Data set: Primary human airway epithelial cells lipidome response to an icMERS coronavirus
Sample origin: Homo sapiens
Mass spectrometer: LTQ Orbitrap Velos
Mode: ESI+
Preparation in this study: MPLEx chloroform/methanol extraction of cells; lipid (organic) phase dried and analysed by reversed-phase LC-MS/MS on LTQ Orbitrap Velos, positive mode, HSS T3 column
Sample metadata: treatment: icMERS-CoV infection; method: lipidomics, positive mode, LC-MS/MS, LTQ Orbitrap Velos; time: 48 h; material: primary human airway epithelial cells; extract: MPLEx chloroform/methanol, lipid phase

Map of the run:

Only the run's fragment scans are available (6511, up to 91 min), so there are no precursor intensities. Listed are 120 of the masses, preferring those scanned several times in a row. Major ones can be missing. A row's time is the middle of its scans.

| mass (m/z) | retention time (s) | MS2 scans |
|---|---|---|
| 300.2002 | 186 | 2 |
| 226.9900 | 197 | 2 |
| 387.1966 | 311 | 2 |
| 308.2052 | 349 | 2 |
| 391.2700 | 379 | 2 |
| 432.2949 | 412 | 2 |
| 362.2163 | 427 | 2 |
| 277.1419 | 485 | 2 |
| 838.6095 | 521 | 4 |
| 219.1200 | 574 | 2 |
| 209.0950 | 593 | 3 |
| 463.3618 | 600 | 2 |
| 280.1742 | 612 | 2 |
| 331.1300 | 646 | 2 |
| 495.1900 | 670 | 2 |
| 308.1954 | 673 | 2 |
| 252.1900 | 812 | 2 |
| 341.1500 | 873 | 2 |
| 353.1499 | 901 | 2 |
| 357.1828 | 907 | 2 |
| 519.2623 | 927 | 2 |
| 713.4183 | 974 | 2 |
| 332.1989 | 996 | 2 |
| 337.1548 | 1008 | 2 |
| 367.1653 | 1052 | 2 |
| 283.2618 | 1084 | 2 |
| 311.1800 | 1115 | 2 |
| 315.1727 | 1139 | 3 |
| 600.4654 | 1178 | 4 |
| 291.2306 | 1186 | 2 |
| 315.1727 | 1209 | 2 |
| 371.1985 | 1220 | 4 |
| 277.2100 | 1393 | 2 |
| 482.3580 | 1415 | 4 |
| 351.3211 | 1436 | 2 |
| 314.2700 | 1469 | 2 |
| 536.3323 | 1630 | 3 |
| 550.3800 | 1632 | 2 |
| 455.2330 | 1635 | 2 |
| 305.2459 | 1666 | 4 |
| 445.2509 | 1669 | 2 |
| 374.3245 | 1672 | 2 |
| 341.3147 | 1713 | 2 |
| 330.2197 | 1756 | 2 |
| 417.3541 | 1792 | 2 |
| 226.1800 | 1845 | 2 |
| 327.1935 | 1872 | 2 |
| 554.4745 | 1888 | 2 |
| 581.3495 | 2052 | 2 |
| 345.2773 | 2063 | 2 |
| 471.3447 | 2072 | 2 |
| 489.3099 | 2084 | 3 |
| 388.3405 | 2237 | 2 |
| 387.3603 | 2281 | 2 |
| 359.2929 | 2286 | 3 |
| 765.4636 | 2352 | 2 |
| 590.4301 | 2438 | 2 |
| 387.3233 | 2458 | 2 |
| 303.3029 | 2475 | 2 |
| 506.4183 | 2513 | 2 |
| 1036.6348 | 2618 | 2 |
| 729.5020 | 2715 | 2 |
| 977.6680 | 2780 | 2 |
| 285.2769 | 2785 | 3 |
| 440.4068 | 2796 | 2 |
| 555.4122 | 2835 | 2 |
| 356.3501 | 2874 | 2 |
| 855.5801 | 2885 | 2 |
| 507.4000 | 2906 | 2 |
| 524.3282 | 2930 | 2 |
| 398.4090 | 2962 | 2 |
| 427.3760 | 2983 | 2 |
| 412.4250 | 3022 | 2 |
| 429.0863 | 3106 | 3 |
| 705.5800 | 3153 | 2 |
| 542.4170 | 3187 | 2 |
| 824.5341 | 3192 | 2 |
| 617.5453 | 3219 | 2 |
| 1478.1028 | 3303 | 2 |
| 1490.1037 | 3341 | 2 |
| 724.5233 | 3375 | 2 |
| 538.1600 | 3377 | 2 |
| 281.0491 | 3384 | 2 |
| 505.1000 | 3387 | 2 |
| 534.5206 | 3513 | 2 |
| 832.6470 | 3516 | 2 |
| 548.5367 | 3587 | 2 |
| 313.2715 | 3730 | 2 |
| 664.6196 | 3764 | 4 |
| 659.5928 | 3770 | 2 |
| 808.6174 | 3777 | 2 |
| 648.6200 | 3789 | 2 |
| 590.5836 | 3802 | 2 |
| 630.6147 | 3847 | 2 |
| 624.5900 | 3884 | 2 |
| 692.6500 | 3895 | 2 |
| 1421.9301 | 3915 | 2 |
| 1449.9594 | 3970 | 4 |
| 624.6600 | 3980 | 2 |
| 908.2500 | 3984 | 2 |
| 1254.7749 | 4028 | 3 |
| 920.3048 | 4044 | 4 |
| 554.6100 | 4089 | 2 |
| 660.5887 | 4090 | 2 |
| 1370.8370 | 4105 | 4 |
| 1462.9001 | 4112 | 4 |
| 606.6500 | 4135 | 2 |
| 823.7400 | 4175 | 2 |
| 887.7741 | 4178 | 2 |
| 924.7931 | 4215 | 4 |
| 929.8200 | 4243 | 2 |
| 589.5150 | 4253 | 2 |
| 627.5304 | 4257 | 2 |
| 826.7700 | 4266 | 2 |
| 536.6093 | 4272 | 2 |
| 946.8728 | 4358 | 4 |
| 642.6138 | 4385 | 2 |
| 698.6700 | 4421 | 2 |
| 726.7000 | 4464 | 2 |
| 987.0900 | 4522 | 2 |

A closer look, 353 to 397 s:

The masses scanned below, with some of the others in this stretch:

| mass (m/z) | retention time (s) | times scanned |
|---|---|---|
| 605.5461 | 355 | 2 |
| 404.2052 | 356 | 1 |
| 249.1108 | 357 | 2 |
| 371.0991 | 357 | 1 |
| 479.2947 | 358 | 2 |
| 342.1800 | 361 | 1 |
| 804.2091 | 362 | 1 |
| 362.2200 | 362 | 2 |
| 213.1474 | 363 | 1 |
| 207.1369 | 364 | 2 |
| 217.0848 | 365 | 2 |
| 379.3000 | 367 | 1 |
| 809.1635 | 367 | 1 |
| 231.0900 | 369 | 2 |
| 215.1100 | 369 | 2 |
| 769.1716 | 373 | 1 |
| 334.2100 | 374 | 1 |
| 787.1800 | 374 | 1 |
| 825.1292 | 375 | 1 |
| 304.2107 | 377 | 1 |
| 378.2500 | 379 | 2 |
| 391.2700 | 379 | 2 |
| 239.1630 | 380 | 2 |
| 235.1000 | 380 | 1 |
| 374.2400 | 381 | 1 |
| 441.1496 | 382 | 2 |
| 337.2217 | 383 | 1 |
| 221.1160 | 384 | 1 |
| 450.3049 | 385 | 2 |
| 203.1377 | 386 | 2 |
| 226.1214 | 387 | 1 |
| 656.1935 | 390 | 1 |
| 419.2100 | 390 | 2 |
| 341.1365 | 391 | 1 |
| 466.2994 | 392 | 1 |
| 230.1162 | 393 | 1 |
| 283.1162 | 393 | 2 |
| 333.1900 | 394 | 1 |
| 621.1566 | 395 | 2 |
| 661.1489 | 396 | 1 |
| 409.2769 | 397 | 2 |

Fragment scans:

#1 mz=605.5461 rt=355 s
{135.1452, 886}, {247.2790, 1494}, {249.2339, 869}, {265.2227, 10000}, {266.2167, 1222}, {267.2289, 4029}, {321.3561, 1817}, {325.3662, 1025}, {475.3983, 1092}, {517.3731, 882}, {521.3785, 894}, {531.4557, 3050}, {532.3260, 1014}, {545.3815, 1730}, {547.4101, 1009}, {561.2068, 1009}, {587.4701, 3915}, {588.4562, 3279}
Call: The ion is C39H73O4+. A better scan would help confirm this.

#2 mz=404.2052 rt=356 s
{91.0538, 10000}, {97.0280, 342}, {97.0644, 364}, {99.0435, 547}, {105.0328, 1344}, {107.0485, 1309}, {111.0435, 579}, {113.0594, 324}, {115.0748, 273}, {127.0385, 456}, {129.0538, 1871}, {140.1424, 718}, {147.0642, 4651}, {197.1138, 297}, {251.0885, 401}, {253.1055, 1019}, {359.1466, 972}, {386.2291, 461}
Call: The ion is C22H30NO6+.
Peak assignments: 359.1466 C20H23O6+ loss of C2H7N | 253.1055 C13H17O5+ | 251.0885 C13H15O5+ | 147.0642 C6H11O4+ | 129.0538 C6H9O3+ | 127.0385 C6H7O3+ | 111.0435 C6H7O2+ | 107.0485 C7H7O+ | 105.0328 C7H5O+ | 99.0435 C5H7O2+ | 91.0538 C7H7+

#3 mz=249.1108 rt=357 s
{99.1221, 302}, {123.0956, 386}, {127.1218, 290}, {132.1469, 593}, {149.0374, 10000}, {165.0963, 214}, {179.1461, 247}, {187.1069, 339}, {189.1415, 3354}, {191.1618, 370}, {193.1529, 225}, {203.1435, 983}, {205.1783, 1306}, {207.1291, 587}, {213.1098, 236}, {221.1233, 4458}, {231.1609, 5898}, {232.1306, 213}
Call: The ion is C14H17O4+. A better scan would help confirm this. Much of the strong signal is not assigned to this ion.

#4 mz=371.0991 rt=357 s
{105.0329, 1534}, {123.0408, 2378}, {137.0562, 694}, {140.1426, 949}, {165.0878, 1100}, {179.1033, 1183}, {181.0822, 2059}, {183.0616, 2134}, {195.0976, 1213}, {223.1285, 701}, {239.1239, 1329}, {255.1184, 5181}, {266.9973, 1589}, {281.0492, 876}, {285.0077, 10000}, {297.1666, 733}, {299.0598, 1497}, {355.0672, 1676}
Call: Low-mass fragments fit 140.1426 C9H18N+. No formula scored well. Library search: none.

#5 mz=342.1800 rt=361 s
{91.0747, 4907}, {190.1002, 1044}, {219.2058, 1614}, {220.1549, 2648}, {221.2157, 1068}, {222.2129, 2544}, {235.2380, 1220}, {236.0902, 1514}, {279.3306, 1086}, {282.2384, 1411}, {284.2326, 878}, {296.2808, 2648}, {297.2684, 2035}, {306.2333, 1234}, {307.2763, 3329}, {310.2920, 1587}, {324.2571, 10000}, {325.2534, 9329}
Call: Low-mass fragments fit 91.0747 C4H11O2+. No formula scored well. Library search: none.

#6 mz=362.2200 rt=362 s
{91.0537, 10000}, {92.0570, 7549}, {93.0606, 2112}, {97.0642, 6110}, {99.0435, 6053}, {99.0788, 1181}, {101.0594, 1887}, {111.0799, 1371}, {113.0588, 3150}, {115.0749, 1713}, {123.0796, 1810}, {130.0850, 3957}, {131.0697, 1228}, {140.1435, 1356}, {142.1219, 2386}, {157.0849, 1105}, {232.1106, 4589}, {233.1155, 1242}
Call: Low-mass fragments fit 140.1435 C9H18N+, 131.0697 C6H11O3+, 115.0749 C6H11O2+, 111.0799 C7H11O+, 101.0594 C5H9O2+, 91.0537 C7H7+. No formula scored well. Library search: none.

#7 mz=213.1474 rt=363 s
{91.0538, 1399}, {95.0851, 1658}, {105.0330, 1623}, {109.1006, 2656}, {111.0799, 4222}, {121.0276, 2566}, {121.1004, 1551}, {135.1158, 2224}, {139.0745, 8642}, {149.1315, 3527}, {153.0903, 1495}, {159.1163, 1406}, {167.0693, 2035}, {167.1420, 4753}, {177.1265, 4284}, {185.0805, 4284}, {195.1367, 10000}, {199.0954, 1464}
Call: The ion is C12H21O3+.
Peak assignments: 195.1367 C12H19O2+ loss of H2O | 177.1265 C12H17O+ loss of 2 H2O | 167.1420 C11H19O+ loss of CH2O2 | 159.1163 C12H15+ loss of 3 H2O | 153.0903 C9H13O2+ loss of C3H8O | 149.1315 C11H17+ loss of CH2O2 + H2O | 139.0745 C8H11O2+ loss of C4H10O | 135.1158 C10H15+ loss of C2H6O3 | 121.1004 C9H13+ loss of C3H8O3 | 111.0799 C7H11O+ | 109.1006 C8H13+ | 105.0330 C7H5O+ | 95.0851 C7H11+ | 91.0538 C7H7+

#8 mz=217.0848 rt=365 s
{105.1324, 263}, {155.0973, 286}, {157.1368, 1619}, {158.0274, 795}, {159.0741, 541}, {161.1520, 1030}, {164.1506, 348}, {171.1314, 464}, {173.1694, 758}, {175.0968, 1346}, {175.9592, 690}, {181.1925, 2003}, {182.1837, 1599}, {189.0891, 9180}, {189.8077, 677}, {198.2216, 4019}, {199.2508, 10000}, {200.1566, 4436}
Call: The ion is C13H13O3+. A better scan would help confirm this. Much of the strong signal is not assigned to this ion.

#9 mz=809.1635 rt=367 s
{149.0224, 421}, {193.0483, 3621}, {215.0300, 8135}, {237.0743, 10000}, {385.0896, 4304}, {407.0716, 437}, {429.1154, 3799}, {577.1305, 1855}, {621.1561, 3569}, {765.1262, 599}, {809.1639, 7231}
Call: C40H34NaO17+; most likely C40H34O17 as [M+Na]+. No structure assigned. Likely class: Carboxylic acids and derivatives.
Chance of each structure for C40H34O17 [M+Na]+: 0.41 O=C(O)c1ccc(C(=O)OCCOC(=O)c2ccc(C(=O)OCCOC(=O)c3ccc(C(=O)OCCOC(=O)c4ccc(C(=O)OCCO)cc4)cc3)cc2)cc1 | 0.05 O=C(O)c1ccccc1C(=O)OCCOC(=O)c1ccccc1C(=O)OCCOC(=O)c1ccccc1C(=O)OCCOC(=O)c1ccccc1C(=O)OCCO (in silico) | 0.54 something else
Peak assignments: 809.1639 C40H34NaO17+ precursor | 385.0896 C20H17O8+ | 237.0743 C12H13O5+ | 215.0300 C10H8NaO4+ | 193.0483 C10H9O4+ | 149.0224 C8H5O3+

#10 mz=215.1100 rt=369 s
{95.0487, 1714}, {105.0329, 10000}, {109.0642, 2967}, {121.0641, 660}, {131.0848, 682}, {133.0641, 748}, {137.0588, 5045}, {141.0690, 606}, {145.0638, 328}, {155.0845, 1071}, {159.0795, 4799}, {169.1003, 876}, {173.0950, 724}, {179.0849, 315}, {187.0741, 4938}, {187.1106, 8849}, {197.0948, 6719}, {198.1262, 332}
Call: Low-mass fragments fit 95.0487 C6H7O+. No formula scored well. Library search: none.

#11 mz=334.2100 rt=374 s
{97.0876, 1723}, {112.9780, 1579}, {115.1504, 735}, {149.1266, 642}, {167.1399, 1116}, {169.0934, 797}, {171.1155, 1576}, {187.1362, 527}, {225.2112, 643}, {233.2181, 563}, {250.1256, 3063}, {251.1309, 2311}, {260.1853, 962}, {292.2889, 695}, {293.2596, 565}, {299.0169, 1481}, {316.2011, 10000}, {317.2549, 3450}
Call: Best ion formula, uncertain: C18H28N3O3+.
Peak assignments: 316.2011 C18H26N3O2+ loss of H2O | 171.1155 C13H15+ | 149.1266 C6H17N2O2+

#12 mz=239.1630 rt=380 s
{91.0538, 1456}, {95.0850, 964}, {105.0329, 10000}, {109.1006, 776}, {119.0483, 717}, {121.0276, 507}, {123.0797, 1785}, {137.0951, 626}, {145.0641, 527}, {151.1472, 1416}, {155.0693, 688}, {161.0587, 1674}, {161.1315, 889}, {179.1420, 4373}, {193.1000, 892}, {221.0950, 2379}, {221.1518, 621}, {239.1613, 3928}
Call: The ion is C14H23O3+.
Peak assignments: 239.1613 C14H23O3+ precursor | 221.1518 C14H21O2+ loss of H2O | 179.1420 C12H19O+ loss of C2H4O2 | 161.1315 C12H17+ loss of C2H6O3 | 155.0693 C8H11O3+ loss of C6H12 | 151.1472 C11H19+ loss of C3H4O3 | 137.0951 C9H13O+ | 123.0797 C8H11O+ | 121.0276 C7H5O2+ | 119.0483 C8H7O+ | 109.1006 C8H13+ | 105.0329 C7H5O+ | 95.0850 C7H11+ | 91.0538 C7H7+

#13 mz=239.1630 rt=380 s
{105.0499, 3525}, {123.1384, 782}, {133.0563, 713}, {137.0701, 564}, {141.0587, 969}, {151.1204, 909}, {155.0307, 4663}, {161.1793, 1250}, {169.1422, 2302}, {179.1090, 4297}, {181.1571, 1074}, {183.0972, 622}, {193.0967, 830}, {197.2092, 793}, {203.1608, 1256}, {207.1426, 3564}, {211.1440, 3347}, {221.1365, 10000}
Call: The ion is C14H23O3+. A better scan would help confirm this. Much of the strong signal is not assigned to this ion.

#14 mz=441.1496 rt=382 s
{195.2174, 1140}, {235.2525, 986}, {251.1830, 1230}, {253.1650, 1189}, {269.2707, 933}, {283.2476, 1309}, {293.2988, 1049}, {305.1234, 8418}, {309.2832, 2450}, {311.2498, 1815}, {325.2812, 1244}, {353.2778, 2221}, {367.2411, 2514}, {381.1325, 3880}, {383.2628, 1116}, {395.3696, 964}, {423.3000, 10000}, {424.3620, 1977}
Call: Best ion formula, uncertain: C22H26NaO8+.

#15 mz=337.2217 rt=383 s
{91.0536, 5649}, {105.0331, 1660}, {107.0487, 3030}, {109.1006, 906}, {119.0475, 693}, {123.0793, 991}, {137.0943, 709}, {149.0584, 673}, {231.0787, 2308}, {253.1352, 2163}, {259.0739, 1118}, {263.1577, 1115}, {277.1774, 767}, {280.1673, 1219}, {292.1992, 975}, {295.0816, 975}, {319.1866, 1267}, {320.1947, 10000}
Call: Best ion formula, uncertain: C17H29N4O3+.
Peak assignments: 320.1947 C17H26N3O3+ loss of NH3 | 319.1866 C17H25N3O3+• | 292.1992 C16H26N3O2+ loss of CH3NO | 149.0584 C9H9O2+ | 123.0793 C8H11O+ | 119.0475 C8H7O+ | 109.1006 C8H13+ | 107.0487 C7H7O+ | 105.0331 C7H5O+ | 91.0536 C7H7+

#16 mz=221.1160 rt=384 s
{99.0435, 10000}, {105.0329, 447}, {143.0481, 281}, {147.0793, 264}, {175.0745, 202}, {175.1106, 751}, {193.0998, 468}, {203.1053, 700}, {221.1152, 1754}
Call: The ion is C13H17O3+.
Peak assignments: 221.1152 C13H17O3+ precursor | 203.1053 C13H15O2+ loss of H2O | 175.1106 C12H15O+ loss of CH2O2 | 105.0329 C7H5O+ | 99.0435 C5H7O2+

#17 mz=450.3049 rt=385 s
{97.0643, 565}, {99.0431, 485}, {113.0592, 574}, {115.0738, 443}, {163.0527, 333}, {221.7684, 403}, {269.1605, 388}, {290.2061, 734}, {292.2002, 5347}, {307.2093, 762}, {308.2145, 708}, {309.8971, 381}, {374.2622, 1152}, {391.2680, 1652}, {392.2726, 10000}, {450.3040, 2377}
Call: Low-mass fragments fit 113.0592 C6H9O2+, 97.0643 C6H9O+. Ranked ion formulas (unconfirmed): C22H44NO8+, score 0.16. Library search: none.

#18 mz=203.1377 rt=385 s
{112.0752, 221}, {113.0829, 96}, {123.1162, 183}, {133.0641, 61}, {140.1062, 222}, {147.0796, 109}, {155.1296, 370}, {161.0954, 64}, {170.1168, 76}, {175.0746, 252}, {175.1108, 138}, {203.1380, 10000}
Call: Best ion formula, uncertain: C9H19N2O3+. A better scan would help confirm this.

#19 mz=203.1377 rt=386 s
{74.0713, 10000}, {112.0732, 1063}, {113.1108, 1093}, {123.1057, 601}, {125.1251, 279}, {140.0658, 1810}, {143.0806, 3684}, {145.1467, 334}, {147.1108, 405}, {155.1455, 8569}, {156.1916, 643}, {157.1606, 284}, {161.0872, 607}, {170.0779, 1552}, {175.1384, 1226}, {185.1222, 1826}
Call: Best ion formula, uncertain: C9H19N2O3+. A better scan would help confirm this. Much of the strong signal is not assigned to this ion.

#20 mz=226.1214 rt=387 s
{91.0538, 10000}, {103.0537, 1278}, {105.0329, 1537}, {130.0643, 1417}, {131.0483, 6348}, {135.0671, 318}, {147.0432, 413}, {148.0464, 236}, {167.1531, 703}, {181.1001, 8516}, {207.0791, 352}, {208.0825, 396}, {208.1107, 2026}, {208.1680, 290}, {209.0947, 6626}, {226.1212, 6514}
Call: C15H16NO+; most likely C15H15NO as [M+H]+. No structure assigned.
Peak assignments: 226.1212 C15H16NO+ precursor | 209.0947 C15H13O+ loss of NH3 | 208.1107 C15H14N+ loss of H2O | 181.1001 C14H13+ loss of CH3NO | 131.0483 C9H7O+ loss of C6H9N | 130.0643 C9H8N+ loss of C6H8O | 105.0329 C7H5O+ | 103.0537 C8H7+ | 91.0538 C7H7+

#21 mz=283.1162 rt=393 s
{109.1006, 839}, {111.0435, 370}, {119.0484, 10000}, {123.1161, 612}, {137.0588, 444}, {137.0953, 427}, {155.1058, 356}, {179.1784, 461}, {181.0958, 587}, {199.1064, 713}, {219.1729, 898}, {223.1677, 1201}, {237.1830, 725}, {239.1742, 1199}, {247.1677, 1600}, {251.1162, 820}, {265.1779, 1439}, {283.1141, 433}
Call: C14H19O6+; most likely C14H18O6 as [M+H]+. No structure assigned.
Peak assignments: 283.1141 C14H19O6+ precursor | 137.0953 C9H13O+ | 137.0588 C8H9O2+ | 123.1161 C9H15+ | 119.0484 C8H7O+ | 109.1006 C8H13+

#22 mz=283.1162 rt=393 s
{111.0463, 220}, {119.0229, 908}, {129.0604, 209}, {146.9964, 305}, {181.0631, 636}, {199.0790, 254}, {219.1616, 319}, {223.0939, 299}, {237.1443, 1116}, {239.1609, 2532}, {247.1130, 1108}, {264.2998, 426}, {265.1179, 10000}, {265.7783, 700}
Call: Best ion formula, uncertain: C14H19O6+. A better scan would help confirm this. Much of the strong signal is not assigned to this ion.

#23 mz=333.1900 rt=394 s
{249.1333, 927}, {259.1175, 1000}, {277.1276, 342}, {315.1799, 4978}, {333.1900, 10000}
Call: C17H25N4O3+; most likely C17H24N4O3 as [M+H]+. No structure assigned.
Chance of each structure for C17H24N4O3 [M+H]+: 0.13 CN(C)c1cc2c(cc1NC(=O)C(C)(C)C)n(C)c(=O)c(=O)n2C | 0.07 CC(C)c1cnc2c(c1NC(=O)C(C)(C)C)c(=O)n(C)c(=O)n2C | 0.05 CCCc1cnc2c(c1NC(=O)C(C)(C)C)c(=O)n(C)c(=O)n2C | 0.75 something else
Peak assignments: 333.1900 C17H25N4O3+ precursor | 315.1799 C17H23N4O2+ loss of H2O | 277.1276 C13H17N4O3+ loss of C4H8 | 259.1175 C13H15N4O2+ loss of C4H10O | 249.1333 C12H17N4O2+ loss of C5H8O

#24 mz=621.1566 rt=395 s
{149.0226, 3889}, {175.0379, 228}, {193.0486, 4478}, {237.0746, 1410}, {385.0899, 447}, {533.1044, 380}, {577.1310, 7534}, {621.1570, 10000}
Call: Ranked ion formulas (unconfirmed): C32H29O13+, score 0.50. Top candidate: [M+H]+ of C32H28O13. If C32H29O13+: assigned product ions: 577.1310 C30H25O12+, 533.1044 C28H21O11+, 385.0899 C20H17O8+, 237.0746 C12H13O5+, 193.0486 C10H9O4+, 149.0226 C8H5O3+. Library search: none.

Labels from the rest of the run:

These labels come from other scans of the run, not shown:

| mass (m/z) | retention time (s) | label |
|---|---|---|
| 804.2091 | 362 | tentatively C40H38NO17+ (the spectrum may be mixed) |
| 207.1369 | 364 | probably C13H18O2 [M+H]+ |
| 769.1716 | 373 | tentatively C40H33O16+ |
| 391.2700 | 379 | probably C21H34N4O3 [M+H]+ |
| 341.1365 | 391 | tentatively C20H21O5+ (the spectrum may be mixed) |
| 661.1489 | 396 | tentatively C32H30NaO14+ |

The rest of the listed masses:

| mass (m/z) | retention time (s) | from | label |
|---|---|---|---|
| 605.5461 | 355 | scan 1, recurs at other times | probably C39H73O4+ (perhaps background, or a peak's tail) |
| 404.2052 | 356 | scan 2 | C22H30NO6+ |
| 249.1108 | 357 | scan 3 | probably C14H17O4+ (the spectrum may be mixed) |
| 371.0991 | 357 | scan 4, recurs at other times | not assigned (perhaps background, or a peak's tail) |
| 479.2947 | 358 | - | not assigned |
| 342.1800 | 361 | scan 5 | not assigned |
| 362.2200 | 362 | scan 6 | not assigned |
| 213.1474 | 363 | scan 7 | C12H21O3+ |
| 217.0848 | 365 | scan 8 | probably C13H13O3+ (the spectrum may be mixed) |
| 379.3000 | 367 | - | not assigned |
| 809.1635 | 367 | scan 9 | probably C40H34O17 [M+Na]+ |
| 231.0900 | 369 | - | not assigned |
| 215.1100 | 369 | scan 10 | not assigned |
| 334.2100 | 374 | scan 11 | tentatively C18H28N3O3+ |
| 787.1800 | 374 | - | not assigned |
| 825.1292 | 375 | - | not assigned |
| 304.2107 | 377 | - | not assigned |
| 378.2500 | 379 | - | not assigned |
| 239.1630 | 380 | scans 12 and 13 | C14H23O3+ |
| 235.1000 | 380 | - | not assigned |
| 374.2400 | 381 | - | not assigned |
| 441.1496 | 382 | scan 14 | tentatively C22H26NaO8+ |
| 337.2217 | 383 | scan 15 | tentatively C17H29N4O3+ |
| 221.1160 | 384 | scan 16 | C13H17O3+ |
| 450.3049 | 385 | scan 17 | not assigned |
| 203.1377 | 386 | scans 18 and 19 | tentatively C9H19N2O3+ |
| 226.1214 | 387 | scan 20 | probably C15H15NO [M+H]+ |
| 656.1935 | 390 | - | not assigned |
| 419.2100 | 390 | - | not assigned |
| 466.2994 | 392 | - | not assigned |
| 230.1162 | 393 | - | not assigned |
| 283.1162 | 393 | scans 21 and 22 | probably C14H18O6 [M+H]+ |
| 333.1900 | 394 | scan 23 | probably C17H24N4O3 [M+H]+ |
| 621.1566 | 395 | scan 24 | not assigned |
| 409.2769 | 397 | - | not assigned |